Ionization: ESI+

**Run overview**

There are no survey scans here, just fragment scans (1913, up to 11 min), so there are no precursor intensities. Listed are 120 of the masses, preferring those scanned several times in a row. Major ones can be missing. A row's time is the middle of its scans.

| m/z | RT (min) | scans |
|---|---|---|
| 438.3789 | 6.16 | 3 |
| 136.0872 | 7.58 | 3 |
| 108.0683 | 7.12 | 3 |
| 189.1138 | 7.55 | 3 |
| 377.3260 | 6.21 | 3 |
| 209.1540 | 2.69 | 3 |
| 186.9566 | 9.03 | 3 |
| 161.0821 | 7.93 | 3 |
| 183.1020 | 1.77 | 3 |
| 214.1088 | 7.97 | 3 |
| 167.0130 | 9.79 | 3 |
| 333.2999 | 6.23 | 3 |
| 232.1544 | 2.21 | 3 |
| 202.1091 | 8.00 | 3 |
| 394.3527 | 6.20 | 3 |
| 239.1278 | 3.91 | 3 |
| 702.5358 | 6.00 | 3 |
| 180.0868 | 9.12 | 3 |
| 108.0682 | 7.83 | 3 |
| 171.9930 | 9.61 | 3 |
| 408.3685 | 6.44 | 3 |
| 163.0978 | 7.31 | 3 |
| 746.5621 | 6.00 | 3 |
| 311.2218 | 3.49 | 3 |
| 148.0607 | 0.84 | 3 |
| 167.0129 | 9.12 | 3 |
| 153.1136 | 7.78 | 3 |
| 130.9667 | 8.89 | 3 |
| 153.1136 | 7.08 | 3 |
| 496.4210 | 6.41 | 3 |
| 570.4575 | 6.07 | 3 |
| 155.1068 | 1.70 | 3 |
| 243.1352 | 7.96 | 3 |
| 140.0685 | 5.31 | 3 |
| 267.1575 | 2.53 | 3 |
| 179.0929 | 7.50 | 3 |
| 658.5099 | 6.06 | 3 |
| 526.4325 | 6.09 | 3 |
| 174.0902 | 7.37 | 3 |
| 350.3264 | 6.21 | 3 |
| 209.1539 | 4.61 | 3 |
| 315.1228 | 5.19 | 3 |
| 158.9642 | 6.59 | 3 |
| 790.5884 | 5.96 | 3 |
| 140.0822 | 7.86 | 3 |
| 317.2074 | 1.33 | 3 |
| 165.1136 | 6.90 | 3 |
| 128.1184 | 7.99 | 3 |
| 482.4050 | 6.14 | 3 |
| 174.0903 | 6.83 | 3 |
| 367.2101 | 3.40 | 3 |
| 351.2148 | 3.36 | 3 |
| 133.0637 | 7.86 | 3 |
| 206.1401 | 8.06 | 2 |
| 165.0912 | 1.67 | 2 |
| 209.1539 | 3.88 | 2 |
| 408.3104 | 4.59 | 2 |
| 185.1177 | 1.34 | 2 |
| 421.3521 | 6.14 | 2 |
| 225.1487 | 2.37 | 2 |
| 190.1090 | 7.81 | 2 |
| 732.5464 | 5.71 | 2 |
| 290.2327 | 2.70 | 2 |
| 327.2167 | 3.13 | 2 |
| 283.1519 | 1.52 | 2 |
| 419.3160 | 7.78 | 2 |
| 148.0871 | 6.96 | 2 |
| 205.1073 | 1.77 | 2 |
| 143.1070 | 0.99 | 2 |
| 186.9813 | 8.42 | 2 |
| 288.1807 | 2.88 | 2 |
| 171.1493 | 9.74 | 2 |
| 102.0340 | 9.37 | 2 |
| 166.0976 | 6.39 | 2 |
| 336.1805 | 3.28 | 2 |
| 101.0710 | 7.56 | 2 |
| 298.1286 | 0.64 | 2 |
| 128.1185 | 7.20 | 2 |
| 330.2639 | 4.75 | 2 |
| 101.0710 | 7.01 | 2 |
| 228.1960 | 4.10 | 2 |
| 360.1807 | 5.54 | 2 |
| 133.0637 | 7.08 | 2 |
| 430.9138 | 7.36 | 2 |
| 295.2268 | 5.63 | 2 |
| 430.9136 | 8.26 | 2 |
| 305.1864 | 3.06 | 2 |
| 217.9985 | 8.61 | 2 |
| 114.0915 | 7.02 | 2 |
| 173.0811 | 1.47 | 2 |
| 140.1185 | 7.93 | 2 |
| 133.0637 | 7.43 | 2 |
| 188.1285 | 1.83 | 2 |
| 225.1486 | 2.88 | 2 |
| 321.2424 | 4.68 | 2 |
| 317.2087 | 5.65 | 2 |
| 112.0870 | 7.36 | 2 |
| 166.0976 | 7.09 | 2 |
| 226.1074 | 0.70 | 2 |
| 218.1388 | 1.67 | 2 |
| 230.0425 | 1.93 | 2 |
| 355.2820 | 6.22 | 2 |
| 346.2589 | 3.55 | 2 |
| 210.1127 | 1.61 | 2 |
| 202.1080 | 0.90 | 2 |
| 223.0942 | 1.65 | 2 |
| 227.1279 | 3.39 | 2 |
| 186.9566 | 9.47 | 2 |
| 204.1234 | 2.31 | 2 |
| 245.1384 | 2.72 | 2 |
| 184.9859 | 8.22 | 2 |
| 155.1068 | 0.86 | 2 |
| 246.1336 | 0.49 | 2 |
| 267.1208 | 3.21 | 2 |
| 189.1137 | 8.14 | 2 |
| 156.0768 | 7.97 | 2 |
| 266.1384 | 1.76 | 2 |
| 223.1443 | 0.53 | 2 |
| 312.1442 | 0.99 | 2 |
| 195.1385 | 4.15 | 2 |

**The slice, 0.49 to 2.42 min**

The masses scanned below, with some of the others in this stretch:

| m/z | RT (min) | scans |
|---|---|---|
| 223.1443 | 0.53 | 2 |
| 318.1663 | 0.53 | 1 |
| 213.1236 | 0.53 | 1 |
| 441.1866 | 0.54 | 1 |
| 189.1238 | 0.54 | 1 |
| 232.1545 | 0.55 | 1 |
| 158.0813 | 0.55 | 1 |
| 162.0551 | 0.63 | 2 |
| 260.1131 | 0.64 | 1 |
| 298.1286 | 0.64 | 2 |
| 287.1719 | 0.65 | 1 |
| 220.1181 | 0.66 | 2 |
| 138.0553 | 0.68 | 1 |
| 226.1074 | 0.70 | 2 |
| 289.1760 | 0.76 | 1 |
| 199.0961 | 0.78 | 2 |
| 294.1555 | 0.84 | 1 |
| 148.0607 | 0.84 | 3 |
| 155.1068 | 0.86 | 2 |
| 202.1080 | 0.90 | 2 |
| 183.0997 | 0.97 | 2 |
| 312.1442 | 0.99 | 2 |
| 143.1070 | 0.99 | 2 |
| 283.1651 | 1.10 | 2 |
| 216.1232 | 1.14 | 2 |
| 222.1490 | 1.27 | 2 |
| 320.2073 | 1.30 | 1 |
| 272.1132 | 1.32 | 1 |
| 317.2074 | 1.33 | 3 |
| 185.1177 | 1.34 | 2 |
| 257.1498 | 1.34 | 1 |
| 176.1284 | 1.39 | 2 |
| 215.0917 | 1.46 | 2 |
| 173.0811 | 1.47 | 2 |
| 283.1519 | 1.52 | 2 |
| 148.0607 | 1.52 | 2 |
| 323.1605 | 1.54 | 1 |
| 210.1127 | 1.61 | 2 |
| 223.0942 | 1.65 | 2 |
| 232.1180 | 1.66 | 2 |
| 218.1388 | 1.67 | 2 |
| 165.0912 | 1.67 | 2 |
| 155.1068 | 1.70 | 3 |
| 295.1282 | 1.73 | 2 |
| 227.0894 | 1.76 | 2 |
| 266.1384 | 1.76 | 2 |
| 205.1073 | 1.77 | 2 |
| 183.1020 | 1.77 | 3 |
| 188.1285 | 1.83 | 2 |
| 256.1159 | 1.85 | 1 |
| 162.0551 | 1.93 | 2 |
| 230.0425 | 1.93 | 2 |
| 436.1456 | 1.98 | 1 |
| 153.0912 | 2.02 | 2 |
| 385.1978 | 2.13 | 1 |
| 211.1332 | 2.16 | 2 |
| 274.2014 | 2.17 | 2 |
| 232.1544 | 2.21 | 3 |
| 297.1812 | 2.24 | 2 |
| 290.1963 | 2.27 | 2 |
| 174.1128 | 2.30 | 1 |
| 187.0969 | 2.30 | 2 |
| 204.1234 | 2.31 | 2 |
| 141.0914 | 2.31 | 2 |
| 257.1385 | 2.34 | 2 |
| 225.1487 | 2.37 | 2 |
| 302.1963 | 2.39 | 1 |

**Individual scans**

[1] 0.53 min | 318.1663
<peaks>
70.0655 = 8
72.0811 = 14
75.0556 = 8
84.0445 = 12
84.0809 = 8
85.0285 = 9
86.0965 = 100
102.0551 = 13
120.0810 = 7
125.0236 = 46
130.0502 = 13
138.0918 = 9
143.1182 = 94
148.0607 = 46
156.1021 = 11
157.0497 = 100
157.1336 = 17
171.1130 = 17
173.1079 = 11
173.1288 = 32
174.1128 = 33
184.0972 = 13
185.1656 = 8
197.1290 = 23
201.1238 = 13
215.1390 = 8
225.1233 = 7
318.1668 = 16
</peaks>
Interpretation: C13H24N3O6+; most likely C13H23N3O6 as [M+H]+. No structure assigned.
Fragment ions: 318.1668 C13H24N3O6+ (precursor); 225.1233 C11H17N2O3+ (loss of C2H7NO3); 215.1390 C10H19N2O3+ (loss of C3H5NO3); 201.1238 C9H17N2O3+ (loss of C4H7NO3); 197.1290 C10H17N2O2+ (loss of C3H7NO4); 185.1656 C10H21N2O+ (loss of C3H3NO5); 184.0972 C9H14NO3+ (loss of C4H10N2O3); 174.1128 C8H16NO3+ (loss of C5H8N2O3); 173.1288 C8H17N2O2+ (loss of C5H7NO4); 173.1079 C11H13N2+; 171.1130 C8H15N2O2+ (loss of C5H9NO4); 157.1336 C8H17N2O+ (loss of C5H7NO5); 157.0497 C7H9O4+ (loss of C6H15N3O2); 156.1021 C8H14NO2+ (loss of C5H10N2O4); 148.0607 C5H10NO4+ (loss of C8H14N2O2); 143.1182 C7H15N2O+ (loss of C6H9NO5); 138.0918 C8H12NO+ (loss of C5H12N2O5); 130.0502 C5H8NO3+ (loss of C8H16N2O3); 125.0236 C6H5O3+ (loss of C7H19N3O3); 120.0810 C8H10N+ (loss of C5H14N2O6); 102.0551 C4H8NO2+; 86.0965 C5H12N+; 85.0285 C4H5O2+; 84.0809 C5H10N+; 84.0445 C4H6NO+; 75.0556 C2H7N2O+; 72.0811 C4H10N+; 70.0655 C4H8N+

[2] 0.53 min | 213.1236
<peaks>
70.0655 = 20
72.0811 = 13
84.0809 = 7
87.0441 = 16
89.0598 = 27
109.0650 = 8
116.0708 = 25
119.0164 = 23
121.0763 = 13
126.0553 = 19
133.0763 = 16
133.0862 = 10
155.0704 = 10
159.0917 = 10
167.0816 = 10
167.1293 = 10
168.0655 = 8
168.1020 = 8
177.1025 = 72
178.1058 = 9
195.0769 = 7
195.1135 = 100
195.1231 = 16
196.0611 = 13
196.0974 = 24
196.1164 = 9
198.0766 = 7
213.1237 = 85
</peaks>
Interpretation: C10H17N2O3+; most likely C10H16N2O3 as [M+H]+. No structure assigned.
Candidates for C10H16N2O3 [M+H]+, with the chance of each: OCCc1cnc(CCO)c(CCO)n1 (in silico): 16%; none of these: 84%
Fragment ions: 213.1237 C10H17N2O3+ (precursor); 196.0974 C10H14NO3+ (loss of NH3); 195.1135 C10H15N2O2+ (loss of H2O); 177.1025 C10H13N2O+ (loss of 2 H2O); 168.1020 C9H14NO2+ (loss of CH3NO); 168.0655 C8H10NO3+ (loss of C2H7N); 167.0816 C8H11N2O2+ (loss of C2H6O); 159.0917 C10H11N2+ (loss of 3 H2O); 155.0704 C8H11O3+ (loss of C2H6N2); 133.0862 C6H13O3+ (loss of C4H4N2); 133.0763 C8H9N2+; 126.0553 C6H8NO2+ (loss of C4H9NO); 121.0763 C7H9N2+ (loss of C3H8O3); 116.0708 C5H10NO2+ (loss of C5H7NO); 109.0650 C7H9O+ (loss of C3H8N2O2); 89.0598 C4H9O2+ (loss of C6H8N2O); 87.0441 C4H7O2+ (loss of C6H10N2O); 84.0809 C5H10N+ (loss of C5H7NO3); 72.0811 C4H10N+ (loss of C6H7NO3); 70.0655 C4H8N+ (loss of C6H9NO3)

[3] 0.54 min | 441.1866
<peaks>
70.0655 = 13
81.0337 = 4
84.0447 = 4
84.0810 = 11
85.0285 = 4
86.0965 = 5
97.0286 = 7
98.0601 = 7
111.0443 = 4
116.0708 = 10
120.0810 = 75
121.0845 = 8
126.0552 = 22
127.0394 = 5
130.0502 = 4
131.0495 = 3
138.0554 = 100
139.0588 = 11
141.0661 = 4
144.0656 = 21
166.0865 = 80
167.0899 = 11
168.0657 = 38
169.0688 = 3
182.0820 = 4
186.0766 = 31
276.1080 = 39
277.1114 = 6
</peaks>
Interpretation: C20H29N2O9+; most likely C20H28N2O9 as [M+H]+. No structure assigned.
Fragment ions: 276.1080 C11H18NO7+ (loss of C9H11NO2); 186.0766 C8H12NO4+; 168.0657 C8H10NO3+; 166.0865 C9H12NO2+; 144.0656 C6H10NO3+; 138.0554 C7H8NO2+; 127.0394 C6H7O3+; 126.0552 C6H8NO2+; 120.0810 C8H10N+; 116.0708 C5H10NO2+; 98.0601 C5H8NO+; 97.0286 C5H5O2+; 86.0965 C5H12N+; 85.0285 C4H5O2+; 84.0810 C5H10N+; 81.0337 C5H5O+; 70.0655 C4H8N+

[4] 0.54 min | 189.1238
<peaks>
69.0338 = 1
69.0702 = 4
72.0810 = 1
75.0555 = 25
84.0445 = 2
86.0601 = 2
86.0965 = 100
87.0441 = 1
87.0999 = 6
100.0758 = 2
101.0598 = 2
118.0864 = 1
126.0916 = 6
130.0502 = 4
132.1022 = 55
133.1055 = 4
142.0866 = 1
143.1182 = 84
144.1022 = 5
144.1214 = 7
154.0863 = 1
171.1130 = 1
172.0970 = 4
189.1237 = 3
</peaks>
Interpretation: C8H17N2O3+; most likely C8H16N2O3 as [M+H]+. No structure assigned. Likely class: Carboxylic acids and derivatives.
Candidates for C8H16N2O3 [M+H]+, with the chance of each: Gly-Ile, CCC(C)C(NC(=O)CN)C(=O)O: 15%; Gly-Leu, CC(C)CC(NC(=O)CN)C(=O)O: 12%; none of these: 73%
Fragment ions: 189.1237 C8H17N2O3+ (precursor); 172.0970 C8H14NO3+ (loss of NH3); 144.1022 C7H14NO2+ (loss of CH3NO); 143.1182 C7H15N2O+ (loss of CH2O2); 132.1022 C6H14NO2+ (loss of C2H3NO); 130.0502 C5H8NO3+ (loss of C3H9N); 126.0916 C7H12NO+ (loss of CH5NO2); 86.0965 C5H12N+ (loss of C3H5NO3); 75.0555 C2H7N2O+ (loss of C6H10O2); 69.0702 C5H9+ (loss of C3H8N2O3)

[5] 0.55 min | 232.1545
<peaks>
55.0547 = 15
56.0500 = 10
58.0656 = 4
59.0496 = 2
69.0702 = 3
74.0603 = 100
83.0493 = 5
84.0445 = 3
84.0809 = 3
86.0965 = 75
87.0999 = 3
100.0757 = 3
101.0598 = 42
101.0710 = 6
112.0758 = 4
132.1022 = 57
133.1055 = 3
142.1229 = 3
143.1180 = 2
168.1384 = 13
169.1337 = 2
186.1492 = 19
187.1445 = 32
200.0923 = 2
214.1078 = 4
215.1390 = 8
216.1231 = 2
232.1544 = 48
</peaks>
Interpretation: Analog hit: Thr-Ile | CCC(C)C(NC(=O)C(N)C(C)O)C(=O)O | [M+H]+ | delta -0.9952 | +CH -N. So [M+H]+ of C11H21NO4. The formula is firmer than the structure.
Fragment ions: 232.1544 C11H22NO4+ (precursor); 186.1492 C10H20NO2+ (loss of CH2O2); 168.1384 C10H18NO+ (loss of CH2O2 + H2O); 142.1229 C8H16NO+ (loss of C3H6O3); 132.1022 C6H14NO2+ (loss of C5H8O2); 101.0598 C5H9O2+ (loss of C6H13NO2); 100.0757 C5H10NO+ (loss of C6H12O3); 86.0965 C5H12N+ (loss of C6H10O4); 84.0809 C5H10N+ (loss of C6H12O4); 84.0445 C4H6NO+ (loss of C7H16O3); 83.0493 C5H7O+ (loss of C6H15NO3); 74.0603 C3H8NO+ (loss of C8H14O3); 69.0702 C5H9+ (loss of C6H13NO4); 58.0656 C3H8N+ (loss of C8H14O4); 56.0500 C3H6N+ (loss of C8H16O4); 55.0547 C4H7+ (loss of C7H15NO4)

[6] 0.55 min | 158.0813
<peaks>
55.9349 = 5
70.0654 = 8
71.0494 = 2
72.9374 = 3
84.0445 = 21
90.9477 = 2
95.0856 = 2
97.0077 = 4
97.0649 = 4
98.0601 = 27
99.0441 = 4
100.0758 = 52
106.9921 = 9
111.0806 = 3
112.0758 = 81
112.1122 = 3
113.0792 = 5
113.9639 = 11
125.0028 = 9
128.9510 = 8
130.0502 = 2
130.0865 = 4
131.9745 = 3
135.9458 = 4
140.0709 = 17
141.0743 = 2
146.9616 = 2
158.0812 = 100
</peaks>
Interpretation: C7H12NO3+; most likely C7H11NO3 as [M+H]+. No structure assigned.
Candidates for C7H11NO3 [M+H]+, with the chance of each: 1-ethyl-5-oxopyrrolidine-2-carboxylic acid, CCN1C(=O)CCC1C(=O)O: 16%; N-acetylproline, CC(=O)N1CCCC1C(=O)O: 3%; none of these: 81%
Fragment ions: 158.0812 C7H12NO3+ (precursor); 140.0709 C7H10NO2+ (loss of H2O); 130.0865 C6H12NO2+ (loss of CO); 112.0758 C6H10NO+ (loss of CH2O2); 100.0758 C5H10NO+ (loss of C2H2O2); 99.0441 C5H7O2+ (loss of C2H5NO); 98.0601 C5H8NO+ (loss of C2H4O2); 97.0649 C6H9O+ (loss of CH3NO2); 84.0445 C4H6NO+ (loss of C3H6O2); 70.0654 C4H8N+ (loss of C3H4O3)

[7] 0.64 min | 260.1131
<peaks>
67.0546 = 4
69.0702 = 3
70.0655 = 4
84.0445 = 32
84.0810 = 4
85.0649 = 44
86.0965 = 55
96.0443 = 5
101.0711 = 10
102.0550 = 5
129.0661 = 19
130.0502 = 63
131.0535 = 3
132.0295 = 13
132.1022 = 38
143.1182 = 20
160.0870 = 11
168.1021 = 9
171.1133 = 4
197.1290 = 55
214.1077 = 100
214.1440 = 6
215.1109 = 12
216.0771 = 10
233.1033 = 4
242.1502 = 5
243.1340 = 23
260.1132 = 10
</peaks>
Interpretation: C11H18NO6+; most likely C11H17NO6 as [M+H]+. No structure assigned. Likely class: Carboxylic acids and derivatives.
Fragment ions: 260.1132 C11H18NO6+ (precursor); 214.1077 C10H16NO4+ (loss of CH2O2); 168.1021 C9H14NO2+ (loss of C2H4O4); 132.1022 C6H14NO2+ (loss of C5H4O4); 132.0295 C4H6NO4+ (loss of C7H12O2); 130.0502 C5H8NO3+ (loss of C6H10O3); 102.0550 C4H8NO2+ (loss of C7H10O4); 96.0443 C5H6NO+ (loss of C6H12O5); 86.0965 C5H12N+ (loss of C6H6O6); 85.0649 C5H9O+ (loss of C6H9NO5); 84.0445 C4H6NO+ (loss of C7H12O5); 67.0546 C5H7+ (loss of C6H11NO6)

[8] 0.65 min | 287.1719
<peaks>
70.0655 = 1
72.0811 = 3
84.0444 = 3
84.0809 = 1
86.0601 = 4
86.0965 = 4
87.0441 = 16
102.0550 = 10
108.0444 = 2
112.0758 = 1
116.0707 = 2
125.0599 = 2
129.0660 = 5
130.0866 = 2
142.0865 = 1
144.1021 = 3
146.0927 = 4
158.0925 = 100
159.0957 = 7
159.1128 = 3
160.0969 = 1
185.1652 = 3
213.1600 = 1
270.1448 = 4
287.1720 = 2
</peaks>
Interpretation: Ion formula probably C12H23N4O4+. Another ion of the same compound would help confirm this.
Fragment ions: 287.1720 C12H23N4O4+ (precursor); 158.0925 C6H12N3O2+ (loss of C6H11NO2); 129.0660 C5H9N2O2+ (loss of C7H14N2O2); 102.0550 C4H8NO2+ (loss of C8H15N3O2); 87.0441 C4H7O2+

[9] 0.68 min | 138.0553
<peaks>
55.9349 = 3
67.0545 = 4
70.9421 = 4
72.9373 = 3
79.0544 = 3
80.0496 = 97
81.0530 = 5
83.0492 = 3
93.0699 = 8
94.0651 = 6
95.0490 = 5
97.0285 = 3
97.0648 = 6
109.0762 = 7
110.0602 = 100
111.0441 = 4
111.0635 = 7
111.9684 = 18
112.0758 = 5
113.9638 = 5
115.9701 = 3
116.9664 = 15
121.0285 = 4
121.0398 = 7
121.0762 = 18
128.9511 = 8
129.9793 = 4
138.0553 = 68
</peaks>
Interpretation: The ion is C7H8NO2+.
Fragment ions: 138.0553 C7H8NO2+ (precursor); 111.0441 C6H7O2+ (loss of HCN); 110.0602 C6H8NO+ (loss of CO); 95.0490 C6H7O+ (loss of HNCO); 94.0651 C6H8N+ (loss of CO2); 80.0496 C5H6N+ (loss of C2H2O2)

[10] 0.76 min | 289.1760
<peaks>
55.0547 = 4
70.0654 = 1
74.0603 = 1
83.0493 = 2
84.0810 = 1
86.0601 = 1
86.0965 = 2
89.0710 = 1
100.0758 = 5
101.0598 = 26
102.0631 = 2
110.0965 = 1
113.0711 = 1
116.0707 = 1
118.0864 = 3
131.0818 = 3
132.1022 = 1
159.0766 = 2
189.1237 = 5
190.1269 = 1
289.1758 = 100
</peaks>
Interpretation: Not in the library, but it fragments like 5-Aminovaleric acid betaine (C[N+](C)(C)CCCCC(=O)[O-]) offset by +129.0426 = +C5H7NO3. Likely C13H24N2O5, observed as [M+H]+. The link is tentative.
Fragment ions: 289.1758 C13H25N2O5+ (precursor); 189.1237 C8H17N2O3+ (loss of C5H8O2); 101.0598 C5H9O2+ (loss of C8H16N2O3); 83.0493 C5H7O+; 74.0603 C3H8NO+; 55.0547 C4H7+

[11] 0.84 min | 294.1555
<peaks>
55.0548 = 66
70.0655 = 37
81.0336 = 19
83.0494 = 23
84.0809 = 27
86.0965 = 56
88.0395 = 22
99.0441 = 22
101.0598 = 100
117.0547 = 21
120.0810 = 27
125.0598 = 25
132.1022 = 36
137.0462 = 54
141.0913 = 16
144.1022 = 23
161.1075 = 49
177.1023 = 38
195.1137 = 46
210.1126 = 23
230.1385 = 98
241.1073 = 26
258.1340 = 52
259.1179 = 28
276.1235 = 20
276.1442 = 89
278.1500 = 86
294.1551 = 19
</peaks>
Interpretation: Ion formula probably C12H24NO7+. A better scan would help confirm this.
Fragment ions: 294.1551 C12H24NO7+ (precursor); 276.1442 C12H22NO6+ (loss of H2O); 259.1179 C12H19O6+ (loss of H2O + NH3); 258.1340 C12H20NO5+ (loss of 2 H2O); 241.1073 C12H17O5+ (loss of 2 H2O + NH3); 230.1385 C11H20NO4+ (loss of CH2O2 + H2O); 210.1126 C11H16NO3+; 144.1022 C7H14NO2+ (loss of C5H10O5); 141.0913 C8H13O2+ (loss of C4H11NO5); 132.1022 C6H14NO2+ (loss of C6H10O5); 125.0598 C7H9O2+; 120.0810 C8H10N+; 117.0547 C5H9O3+ (loss of C7H15NO4); 101.0598 C5H9O2+ (loss of C7H15NO5); 99.0441 C5H7O2+ (loss of C7H17NO5); 88.0395 C3H6NO2+; 86.0965 C5H12N+; 84.0809 C5H10N+; 83.0494 C5H7O+; 81.0336 C5H5O+; 70.0655 C4H8N+; 55.0548 C4H7+

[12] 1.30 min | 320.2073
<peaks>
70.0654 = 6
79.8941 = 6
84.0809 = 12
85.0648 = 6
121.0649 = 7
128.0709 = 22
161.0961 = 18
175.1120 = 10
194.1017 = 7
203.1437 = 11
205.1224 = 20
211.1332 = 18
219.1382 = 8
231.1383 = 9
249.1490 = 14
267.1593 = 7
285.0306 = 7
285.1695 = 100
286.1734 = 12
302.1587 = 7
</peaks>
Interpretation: The ion is C15H30NO6+.
Fragment ions: 285.1695 C15H25O5+ (loss of H2O + NH3); 267.1593 C15H23O4+ (loss of 2 H2O + NH3); 249.1490 C15H21O3+; 231.1383 C15H19O2+; 219.1382 C14H19O2+; 211.1332 C12H19O3+; 205.1224 C13H17O2+; 203.1437 C14H19O+; 194.1017 C7H16NO5+ (loss of C8H14O); 175.1120 C12H15O+; 161.0961 C11H13O+; 121.0649 C8H9O+; 85.0648 C5H9O+

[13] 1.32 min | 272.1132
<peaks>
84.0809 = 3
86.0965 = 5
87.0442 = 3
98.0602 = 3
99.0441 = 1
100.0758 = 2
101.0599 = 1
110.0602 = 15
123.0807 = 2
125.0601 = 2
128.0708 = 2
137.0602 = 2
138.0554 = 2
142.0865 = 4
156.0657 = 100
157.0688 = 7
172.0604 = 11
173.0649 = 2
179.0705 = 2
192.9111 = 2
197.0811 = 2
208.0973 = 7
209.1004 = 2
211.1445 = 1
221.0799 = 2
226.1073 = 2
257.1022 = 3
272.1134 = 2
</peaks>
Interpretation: C12H18NO6+; most likely C12H17NO6 as [M+H]+. No structure assigned.
Fragment ions: 272.1134 C12H18NO6+ (precursor); 208.0973 C11H14NO3+ (loss of CH2O2 + H2O); 172.0604 C7H10NO4+ (loss of C5H8O2); 156.0657 C7H10NO3+ (loss of C5H8O3); 142.0865 C7H12NO2+ (loss of C5H6O4); 110.0602 C6H8NO+ (loss of C6H10O5); 86.0965 C5H12N+ (loss of C7H6O6)

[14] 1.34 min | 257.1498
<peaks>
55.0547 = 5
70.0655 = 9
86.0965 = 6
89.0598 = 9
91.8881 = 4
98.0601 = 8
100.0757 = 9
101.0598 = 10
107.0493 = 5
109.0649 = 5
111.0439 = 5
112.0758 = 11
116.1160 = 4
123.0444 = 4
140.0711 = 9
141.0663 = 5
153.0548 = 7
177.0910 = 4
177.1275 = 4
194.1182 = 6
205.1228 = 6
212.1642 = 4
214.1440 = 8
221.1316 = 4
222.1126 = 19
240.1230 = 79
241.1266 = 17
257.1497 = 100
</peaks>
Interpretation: Ion formula probably C12H21N2O4+.
Fragment ions: 257.1497 C12H21N2O4+ (precursor); 240.1230 C12H18NO4+ (loss of NH3); 222.1126 C12H16NO3+ (loss of H2O + NH3); 214.1440 C11H20NO3+ (loss of HNCO); 194.1182 C11H16NO2+ (loss of CH5NO2); 177.0910 C11H13O2+; 153.0548 C8H9O3+ (loss of C4H12N2O); 141.0663 C6H9N2O2+ (loss of C6H12O2); 140.0711 C7H10NO2+ (loss of C5H11NO2); 123.0444 C7H7O2+ (loss of C5H14N2O2); 112.0758 C6H10NO+ (loss of C6H11NO3); 111.0439 C6H7O2+ (loss of C6H14N2O2); 109.0649 C7H9O+ (loss of C5H12N2O3); 107.0493 C7H7O+ (loss of C5H14N2O3); 101.0598 C5H9O2+ (loss of C7H12N2O2); 100.0757 C5H10NO+ (loss of C7H11NO3); 98.0601 C5H8NO+ (loss of C7H13NO3); 89.0598 C4H9O2+ (loss of C8H12N2O2); 86.0965 C5H12N+ (loss of C7H9NO4); 70.0655 C4H8N+ (loss of C8H13NO4); 55.0547 C4H7+

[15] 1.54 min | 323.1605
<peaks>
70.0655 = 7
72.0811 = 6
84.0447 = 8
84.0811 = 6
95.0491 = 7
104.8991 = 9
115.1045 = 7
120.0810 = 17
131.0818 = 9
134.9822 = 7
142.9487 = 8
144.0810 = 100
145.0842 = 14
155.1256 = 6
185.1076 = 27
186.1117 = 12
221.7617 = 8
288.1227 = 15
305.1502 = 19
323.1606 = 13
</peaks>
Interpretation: C16H23N2O5+; most likely C16H22N2O5 as [M+H]+. No structure assigned.
Fragment ions: 323.1606 C16H23N2O5+ (precursor); 305.1502 C16H21N2O4+ (loss of H2O); 288.1227 C16H18NO4+ (loss of H2O + NH3); 185.1076 C12H13N2+ (loss of C4H10O5); 144.0810 C10H10N+ (loss of C6H13NO5); 131.0818 C5H11N2O2+ (loss of C11H12O3); 120.0810 C8H10N+; 95.0491 C6H7O+; 84.0811 C5H10N+; 84.0447 C4H6NO+; 72.0811 C4H10N+; 70.0655 C4H8N+

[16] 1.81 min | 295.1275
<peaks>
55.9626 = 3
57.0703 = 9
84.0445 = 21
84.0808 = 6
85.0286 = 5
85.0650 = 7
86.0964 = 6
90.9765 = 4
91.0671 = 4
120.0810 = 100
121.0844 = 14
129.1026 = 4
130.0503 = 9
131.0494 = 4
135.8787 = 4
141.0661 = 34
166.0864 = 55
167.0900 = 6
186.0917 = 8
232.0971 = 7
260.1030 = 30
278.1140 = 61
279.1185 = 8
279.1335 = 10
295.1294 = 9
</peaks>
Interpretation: Tentatively Glutamylphenylalanine, NC(CCC(=O)NC(Cc1ccccc1)C(=O)O)C(=O)O or a related isomer (C14H18N2O5, [M+H]+).
Candidates for C14H18N2O5 [M+H]+, with the chance of each: Glutamylphenylalanine, NC(CCC(=O)NC(Cc1ccccc1)C(=O)O)C(=O)O: 18%; none of these: 82%
Fragment ions: 295.1294 C14H19N2O5+ (precursor); 232.0971 C13H14NO3+ (loss of CH5NO2); 186.0917 C12H12NO+ (loss of C2H7NO4); 166.0864 C9H12NO2+ (loss of C5H7NO3); 141.0661 C6H9N2O2+ (loss of C8H10O3); 131.0494 C9H7O+ (loss of C5H12N2O4); 130.0503 C5H8NO3+ (loss of C9H11NO2); 129.1026 C6H13N2O+ (loss of C8H6O4); 120.0810 C8H10N+ (loss of C6H9NO5); 86.0964 C5H12N+; 85.0650 C5H9O+; 85.0286 C4H5O2+; 84.0808 C5H10N+; 84.0445 C4H6NO+; 57.0703 C4H9+

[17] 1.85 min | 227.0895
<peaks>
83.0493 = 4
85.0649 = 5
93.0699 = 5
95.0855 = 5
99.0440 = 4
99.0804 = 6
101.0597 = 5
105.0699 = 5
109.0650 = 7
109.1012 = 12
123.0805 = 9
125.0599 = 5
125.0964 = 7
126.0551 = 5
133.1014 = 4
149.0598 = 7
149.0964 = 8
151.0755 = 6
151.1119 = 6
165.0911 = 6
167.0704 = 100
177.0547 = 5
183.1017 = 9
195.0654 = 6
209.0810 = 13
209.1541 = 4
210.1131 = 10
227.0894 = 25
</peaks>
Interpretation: C9H16NaO5+; most likely C9H16O5 as [M+Na]+. No structure assigned. Another ion of the same compound would help confirm this.
Fragment ions: 227.0894 C9H16NaO5+ (precursor); 167.0704 C9H11O3+; 151.0755 C9H11O2+; 149.0598 C9H9O2+; 125.0964 C8H13O+ (loss of CH3NaO4); 125.0599 C7H9O2+; 123.0805 C8H11O+; 109.1012 C8H13+ (loss of CH3NaO5); 109.0650 C7H9O+; 105.0699 C8H9+; 101.0597 C5H9O2+ (loss of C4H7NaO3); 99.0804 C6H11O+ (loss of C3H5NaO4); 99.0440 C5H7O2+ (loss of C4H9NaO3); 95.0855 C7H11+ (loss of C2H5NaO5); 93.0699 C7H9+; 85.0649 C5H9O+ (loss of C4H7NaO4); 83.0493 C5H7O+ (loss of C4H9NaO4)

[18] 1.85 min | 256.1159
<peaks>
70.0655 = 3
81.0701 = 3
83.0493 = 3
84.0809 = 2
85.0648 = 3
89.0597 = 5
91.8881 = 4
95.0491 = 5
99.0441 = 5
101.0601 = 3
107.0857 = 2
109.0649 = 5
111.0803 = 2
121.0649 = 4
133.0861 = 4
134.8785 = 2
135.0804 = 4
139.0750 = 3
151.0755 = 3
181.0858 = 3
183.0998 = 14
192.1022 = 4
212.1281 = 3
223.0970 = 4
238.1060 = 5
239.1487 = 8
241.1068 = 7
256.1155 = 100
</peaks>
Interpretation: C10H19NNaO5+; most likely C10H19NO5 as [M+Na]+. No structure assigned. Likely class: Carboxylic acids and derivatives. Another ion of the same compound would help confirm this.
Fragment ions: 256.1155 C10H19NNaO5+ (precursor); 238.1060 C10H17NNaO4+ (loss of H2O); 183.0998 C8H16NaO3+ (loss of C2H3NO2); 181.0858 C10H13O3+; 151.0755 C9H11O2+; 139.0750 C8H11O2+; 135.0804 C9H11O+; 133.0861 C6H13O3+ (loss of C4H6NNaO2); 121.0649 C8H9O+; 111.0803 C7H11O+ (loss of C3H8NNaO4); 109.0649 C7H9O+; 107.0857 C8H11+; 101.0601 C5H9O2+ (loss of C5H10NNaO3); 99.0441 C5H7O2+ (loss of C5H12NNaO3); 95.0491 C6H7O+; 89.0597 C4H9O2+ (loss of C6H10NNaO3); 85.0648 C5H9O+ (loss of C5H10NNaO4); 84.0809 C5H10N+ (loss of C5H9NaO5); 83.0493 C5H7O+ (loss of C5H12NNaO4); 81.0701 C6H9+ (loss of C4H10NNaO5); 70.0655 C4H8N+ (loss of C6H11NaO5)

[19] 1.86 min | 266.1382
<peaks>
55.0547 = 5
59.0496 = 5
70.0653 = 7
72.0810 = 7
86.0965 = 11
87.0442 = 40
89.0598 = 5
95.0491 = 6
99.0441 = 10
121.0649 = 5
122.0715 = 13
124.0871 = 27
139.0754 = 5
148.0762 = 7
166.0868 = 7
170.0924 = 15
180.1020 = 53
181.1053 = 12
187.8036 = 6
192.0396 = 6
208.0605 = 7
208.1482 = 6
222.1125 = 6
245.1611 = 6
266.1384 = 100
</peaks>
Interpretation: Ion formula probably C14H20NO4+. A better scan would help confirm this.
Fragment ions: 266.1384 C14H20NO4+ (precursor); 222.1125 C12H16NO3+ (loss of C2H4O); 208.0605 C10H10NO4+ (loss of C4H10); 180.1020 C10H14NO2+ (loss of C4H6O2); 166.0868 C9H12NO2+ (loss of C5H8O2); 148.0762 C9H10NO+ (loss of C5H10O3); 139.0754 C8H11O2+ (loss of C6H9NO2); 121.0649 C8H9O+ (loss of C6H11NO3); 99.0441 C5H7O2+ (loss of C9H13NO2); 95.0491 C6H7O+ (loss of C8H13NO3); 87.0442 C4H7O2+ (loss of C10H13NO2); 86.0965 C5H12N+ (loss of C9H8O4); 72.0810 C4H10N+ (loss of C10H10O4); 70.0653 C4H8N+ (loss of C10H12O4); 59.0496 C3H7O+; 55.0547 C4H7+

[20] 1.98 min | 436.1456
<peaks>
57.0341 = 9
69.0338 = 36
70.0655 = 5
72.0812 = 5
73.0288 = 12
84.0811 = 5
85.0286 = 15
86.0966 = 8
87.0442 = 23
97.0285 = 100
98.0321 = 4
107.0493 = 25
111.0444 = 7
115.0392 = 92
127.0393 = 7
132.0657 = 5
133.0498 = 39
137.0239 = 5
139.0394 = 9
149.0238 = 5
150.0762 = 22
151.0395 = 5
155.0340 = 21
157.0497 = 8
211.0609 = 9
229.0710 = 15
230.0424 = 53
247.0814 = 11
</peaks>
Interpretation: The ion is C17H26NO12+.
Fragment ions: 247.0814 C10H15O7+ (loss of C7H11NO5); 230.0424 C9H10O7+•; 229.0710 C10H13O6+; 211.0609 C10H11O5+; 157.0497 C7H9O4+; 155.0340 C7H7O4+; 151.0395 C8H7O3+; 150.0762 C5H12NO4+; 149.0238 C8H5O3+; 139.0394 C7H7O3+; 137.0239 C7H5O3+; 133.0498 C5H9O4+; 127.0393 C6H7O3+; 115.0392 C5H7O3+; 111.0444 C6H7O2+; 107.0493 C7H7O+; 97.0285 C5H5O2+; 87.0442 C4H7O2+; 85.0286 C4H5O2+; 73.0288 C3H5O2+; 69.0338 C4H5O+; 57.0341 C3H5O+

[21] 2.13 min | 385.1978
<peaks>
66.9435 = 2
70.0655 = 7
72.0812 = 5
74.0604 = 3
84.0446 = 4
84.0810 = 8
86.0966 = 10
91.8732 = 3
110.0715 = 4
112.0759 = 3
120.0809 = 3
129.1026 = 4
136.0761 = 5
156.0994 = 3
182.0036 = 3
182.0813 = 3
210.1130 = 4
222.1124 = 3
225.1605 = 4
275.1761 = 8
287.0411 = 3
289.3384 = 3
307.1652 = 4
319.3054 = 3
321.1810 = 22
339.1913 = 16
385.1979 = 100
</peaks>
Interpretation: Neutral losses: CH2O2 + H2O to 321.1810. Candidate ion formulas, none certain: C18H29N2O7+, score 0.68. If right, neutral C18H28N2O7, [M+H]+. Assuming C18H29N2O7+: fragments: 339.1913 C17H27N2O5+, 321.1810 C17H25N2O4+, 307.1652 C16H23N2O4+, 275.1761 C16H23N2O2+, 225.1605 C12H21N2O2+, 222.1124 C12H16NO3+, 210.1130 C11H16NO3+, 182.0813 C9H12NO3+, 136.0761 C8H10NO+, 129.1026 C6H13N2O+, 120.0809 C8H10N+, 112.0759 C6H10NO+, 86.0966 C5H12N+, 84.0810 C5H10N+, 84.0446 C4H6NO+, 74.0604 C3H8NO+, 72.0812 C4H10N+, 70.0655 C4H8N+.

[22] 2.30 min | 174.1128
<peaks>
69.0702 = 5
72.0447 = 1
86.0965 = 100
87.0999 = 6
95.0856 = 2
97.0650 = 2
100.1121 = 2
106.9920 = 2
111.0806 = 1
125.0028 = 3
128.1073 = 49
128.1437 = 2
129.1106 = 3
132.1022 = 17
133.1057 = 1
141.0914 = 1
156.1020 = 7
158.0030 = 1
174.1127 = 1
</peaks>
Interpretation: [M+H]+, C8H15NO3, CC(=O)NC(CC(C)C)C(=O)O, N-acetyl-l-leucine [level 2] Ambiguous: N-Acetyl-D-allo-isoleucine (CCC(C)C(N=C(C)O)C(=O)O) fits too. Class: Organic acids and derivatives / Carboxylic acids and derivatives.
Fragment ions: 174.1127 C8H16NO3+ (precursor); 156.1020 C8H14NO2+ (loss of H2O); 132.1022 C6H14NO2+ (loss of C2H2O); 128.1073 C7H14NO+ (loss of CH2O2); 86.0965 C5H12N+ (loss of C3H4O3)

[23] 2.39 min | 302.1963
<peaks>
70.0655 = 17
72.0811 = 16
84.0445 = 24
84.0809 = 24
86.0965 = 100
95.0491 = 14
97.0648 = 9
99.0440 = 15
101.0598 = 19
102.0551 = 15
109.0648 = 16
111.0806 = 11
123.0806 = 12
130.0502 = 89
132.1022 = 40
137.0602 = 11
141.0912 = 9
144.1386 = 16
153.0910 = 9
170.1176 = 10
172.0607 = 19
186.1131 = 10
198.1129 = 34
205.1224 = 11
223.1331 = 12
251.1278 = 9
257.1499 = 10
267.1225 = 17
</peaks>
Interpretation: C15H28NO5+; most likely C15H27NO5 as [M+H]+. No structure assigned. Likely class: Carboxylic acids and derivatives.
Fragment ions: 223.1331 C13H19O3+; 205.1224 C13H17O2+; 198.1129 C10H16NO3+ (loss of C5H12O2); 186.1131 C9H16NO3+ (loss of C6H12O2); 172.0607 C7H10NO4+ (loss of C8H18O); 170.1176 C9H16NO2+ (loss of C6H12O3); 153.0910 C9H13O2+ (loss of C6H15NO3); 144.1386 C8H18NO+ (loss of C7H10O4); 141.0912 C8H13O2+ (loss of C7H15NO3); 137.0602 C8H9O2+; 132.1022 C6H14NO2+ (loss of C9H14O3); 130.0502 C5H8NO3+ (loss of C10H20O2); 123.0806 C8H11O+ (loss of C7H17NO4); 111.0806 C7H11O+ (loss of C8H17NO4); 109.0648 C7H9O+ (loss of C8H19NO4); 102.0551 C4H8NO2+; 101.0598 C5H9O2+; 99.0440 C5H7O2+; 97.0648 C6H9O+; 95.0491 C6H7O+; 86.0965 C5H12N+; 84.0809 C5H10N+; 84.0445 C4H6NO+; 72.0811 C4H10N+; 70.0655 C4H8N+

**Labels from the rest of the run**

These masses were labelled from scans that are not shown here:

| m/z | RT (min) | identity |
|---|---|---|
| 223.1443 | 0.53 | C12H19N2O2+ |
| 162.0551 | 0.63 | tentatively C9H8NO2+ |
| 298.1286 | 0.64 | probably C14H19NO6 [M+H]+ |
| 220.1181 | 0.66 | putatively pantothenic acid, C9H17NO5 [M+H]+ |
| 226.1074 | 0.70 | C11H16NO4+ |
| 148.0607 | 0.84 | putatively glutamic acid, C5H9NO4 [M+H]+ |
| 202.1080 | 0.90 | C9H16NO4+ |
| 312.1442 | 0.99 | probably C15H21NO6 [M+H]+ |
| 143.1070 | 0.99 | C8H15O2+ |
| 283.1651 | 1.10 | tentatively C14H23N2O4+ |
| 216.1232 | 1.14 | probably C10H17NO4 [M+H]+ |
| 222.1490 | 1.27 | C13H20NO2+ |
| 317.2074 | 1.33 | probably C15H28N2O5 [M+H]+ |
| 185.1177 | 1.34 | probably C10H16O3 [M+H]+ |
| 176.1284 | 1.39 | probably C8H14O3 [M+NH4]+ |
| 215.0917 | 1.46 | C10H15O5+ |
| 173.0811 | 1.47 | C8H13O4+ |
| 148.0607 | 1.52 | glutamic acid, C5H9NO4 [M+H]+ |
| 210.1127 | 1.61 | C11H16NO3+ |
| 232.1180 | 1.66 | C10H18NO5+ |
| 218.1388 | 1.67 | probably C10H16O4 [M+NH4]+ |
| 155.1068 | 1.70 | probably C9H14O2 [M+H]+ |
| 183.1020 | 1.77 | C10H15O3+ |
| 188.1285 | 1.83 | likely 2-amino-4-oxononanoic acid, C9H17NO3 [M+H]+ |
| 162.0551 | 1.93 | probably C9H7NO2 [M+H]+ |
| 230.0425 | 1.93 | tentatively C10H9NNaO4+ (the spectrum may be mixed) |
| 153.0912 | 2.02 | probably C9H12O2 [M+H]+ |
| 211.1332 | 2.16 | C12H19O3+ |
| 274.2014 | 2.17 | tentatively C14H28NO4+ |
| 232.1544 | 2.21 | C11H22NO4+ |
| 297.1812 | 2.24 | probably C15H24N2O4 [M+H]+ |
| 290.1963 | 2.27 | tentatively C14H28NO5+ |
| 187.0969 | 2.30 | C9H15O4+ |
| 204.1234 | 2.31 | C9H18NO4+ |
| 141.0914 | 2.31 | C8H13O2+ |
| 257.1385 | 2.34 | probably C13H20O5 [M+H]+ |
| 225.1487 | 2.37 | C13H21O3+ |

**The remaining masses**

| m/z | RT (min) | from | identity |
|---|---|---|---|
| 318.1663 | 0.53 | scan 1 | probably C13H23N3O6 [M+H]+ |
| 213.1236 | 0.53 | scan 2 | probably C10H16N2O3 [M+H]+ |
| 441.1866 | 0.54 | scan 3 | probably C20H28N2O9 [M+H]+ |
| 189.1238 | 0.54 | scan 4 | probably C8H16N2O3 [M+H]+ |
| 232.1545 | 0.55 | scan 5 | probably C11H21NO4 [M+H]+ |
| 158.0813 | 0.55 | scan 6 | probably C7H11NO3 [M+H]+ |
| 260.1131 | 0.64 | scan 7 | probably C11H17NO6 [M+H]+ |
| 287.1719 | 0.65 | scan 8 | tentatively C12H23N4O4+ |
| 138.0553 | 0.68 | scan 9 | C7H8NO2+ |
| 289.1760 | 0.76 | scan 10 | probably C13H24N2O5 [M+H]+ |
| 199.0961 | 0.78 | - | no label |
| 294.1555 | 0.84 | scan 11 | tentatively C12H24NO7+ |
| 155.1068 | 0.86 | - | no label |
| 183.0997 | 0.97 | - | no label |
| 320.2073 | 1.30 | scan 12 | C15H30NO6+ |
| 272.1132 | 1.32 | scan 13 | probably C12H17NO6 [M+H]+ |
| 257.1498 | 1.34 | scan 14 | tentatively C12H21N2O4+ |
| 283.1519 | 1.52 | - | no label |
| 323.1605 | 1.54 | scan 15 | probably C16H22N2O5 [M+H]+ |
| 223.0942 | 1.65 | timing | probably [M+Na]+ of the molecule that gives 218.1388 (C10H16O4) |
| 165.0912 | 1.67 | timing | probably [M+H-2H2O]+ of the molecule that gives 218.1388 (C10H16O4) |
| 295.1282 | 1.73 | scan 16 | tentatively Glutamylphenylalanine or an isomer, C14H18N2O5 [M+H]+ |
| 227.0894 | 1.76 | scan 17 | probably C9H16O5 [M+Na]+ |
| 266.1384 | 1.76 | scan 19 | tentatively C14H20NO4+ |
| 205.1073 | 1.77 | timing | probably [M+H]+ of the molecule that gives 227.0894 (C9H16O5) |
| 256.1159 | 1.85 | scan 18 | probably C10H19NO5 [M+Na]+ |
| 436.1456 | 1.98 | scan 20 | C17H26NO12+ |
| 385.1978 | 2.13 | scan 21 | no label |
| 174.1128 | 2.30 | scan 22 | putatively N-acetyl-l-leucine or an isomer, C8H15NO3 [M+H]+ |
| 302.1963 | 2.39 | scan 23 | probably C15H27NO5 [M+H]+ |

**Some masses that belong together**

- At 1.67 min, 3 masses probably come from one molecule, C10H16O4: 218.1388 [M+NH4]+, 223.0942 [M+Na]+ and 165.0912 [M+H-2H2O]+.
- At 1.76 min, 2 masses probably come from one molecule, C9H16O5: 227.0894 [M+Na]+ and 205.1073 [M+H]+.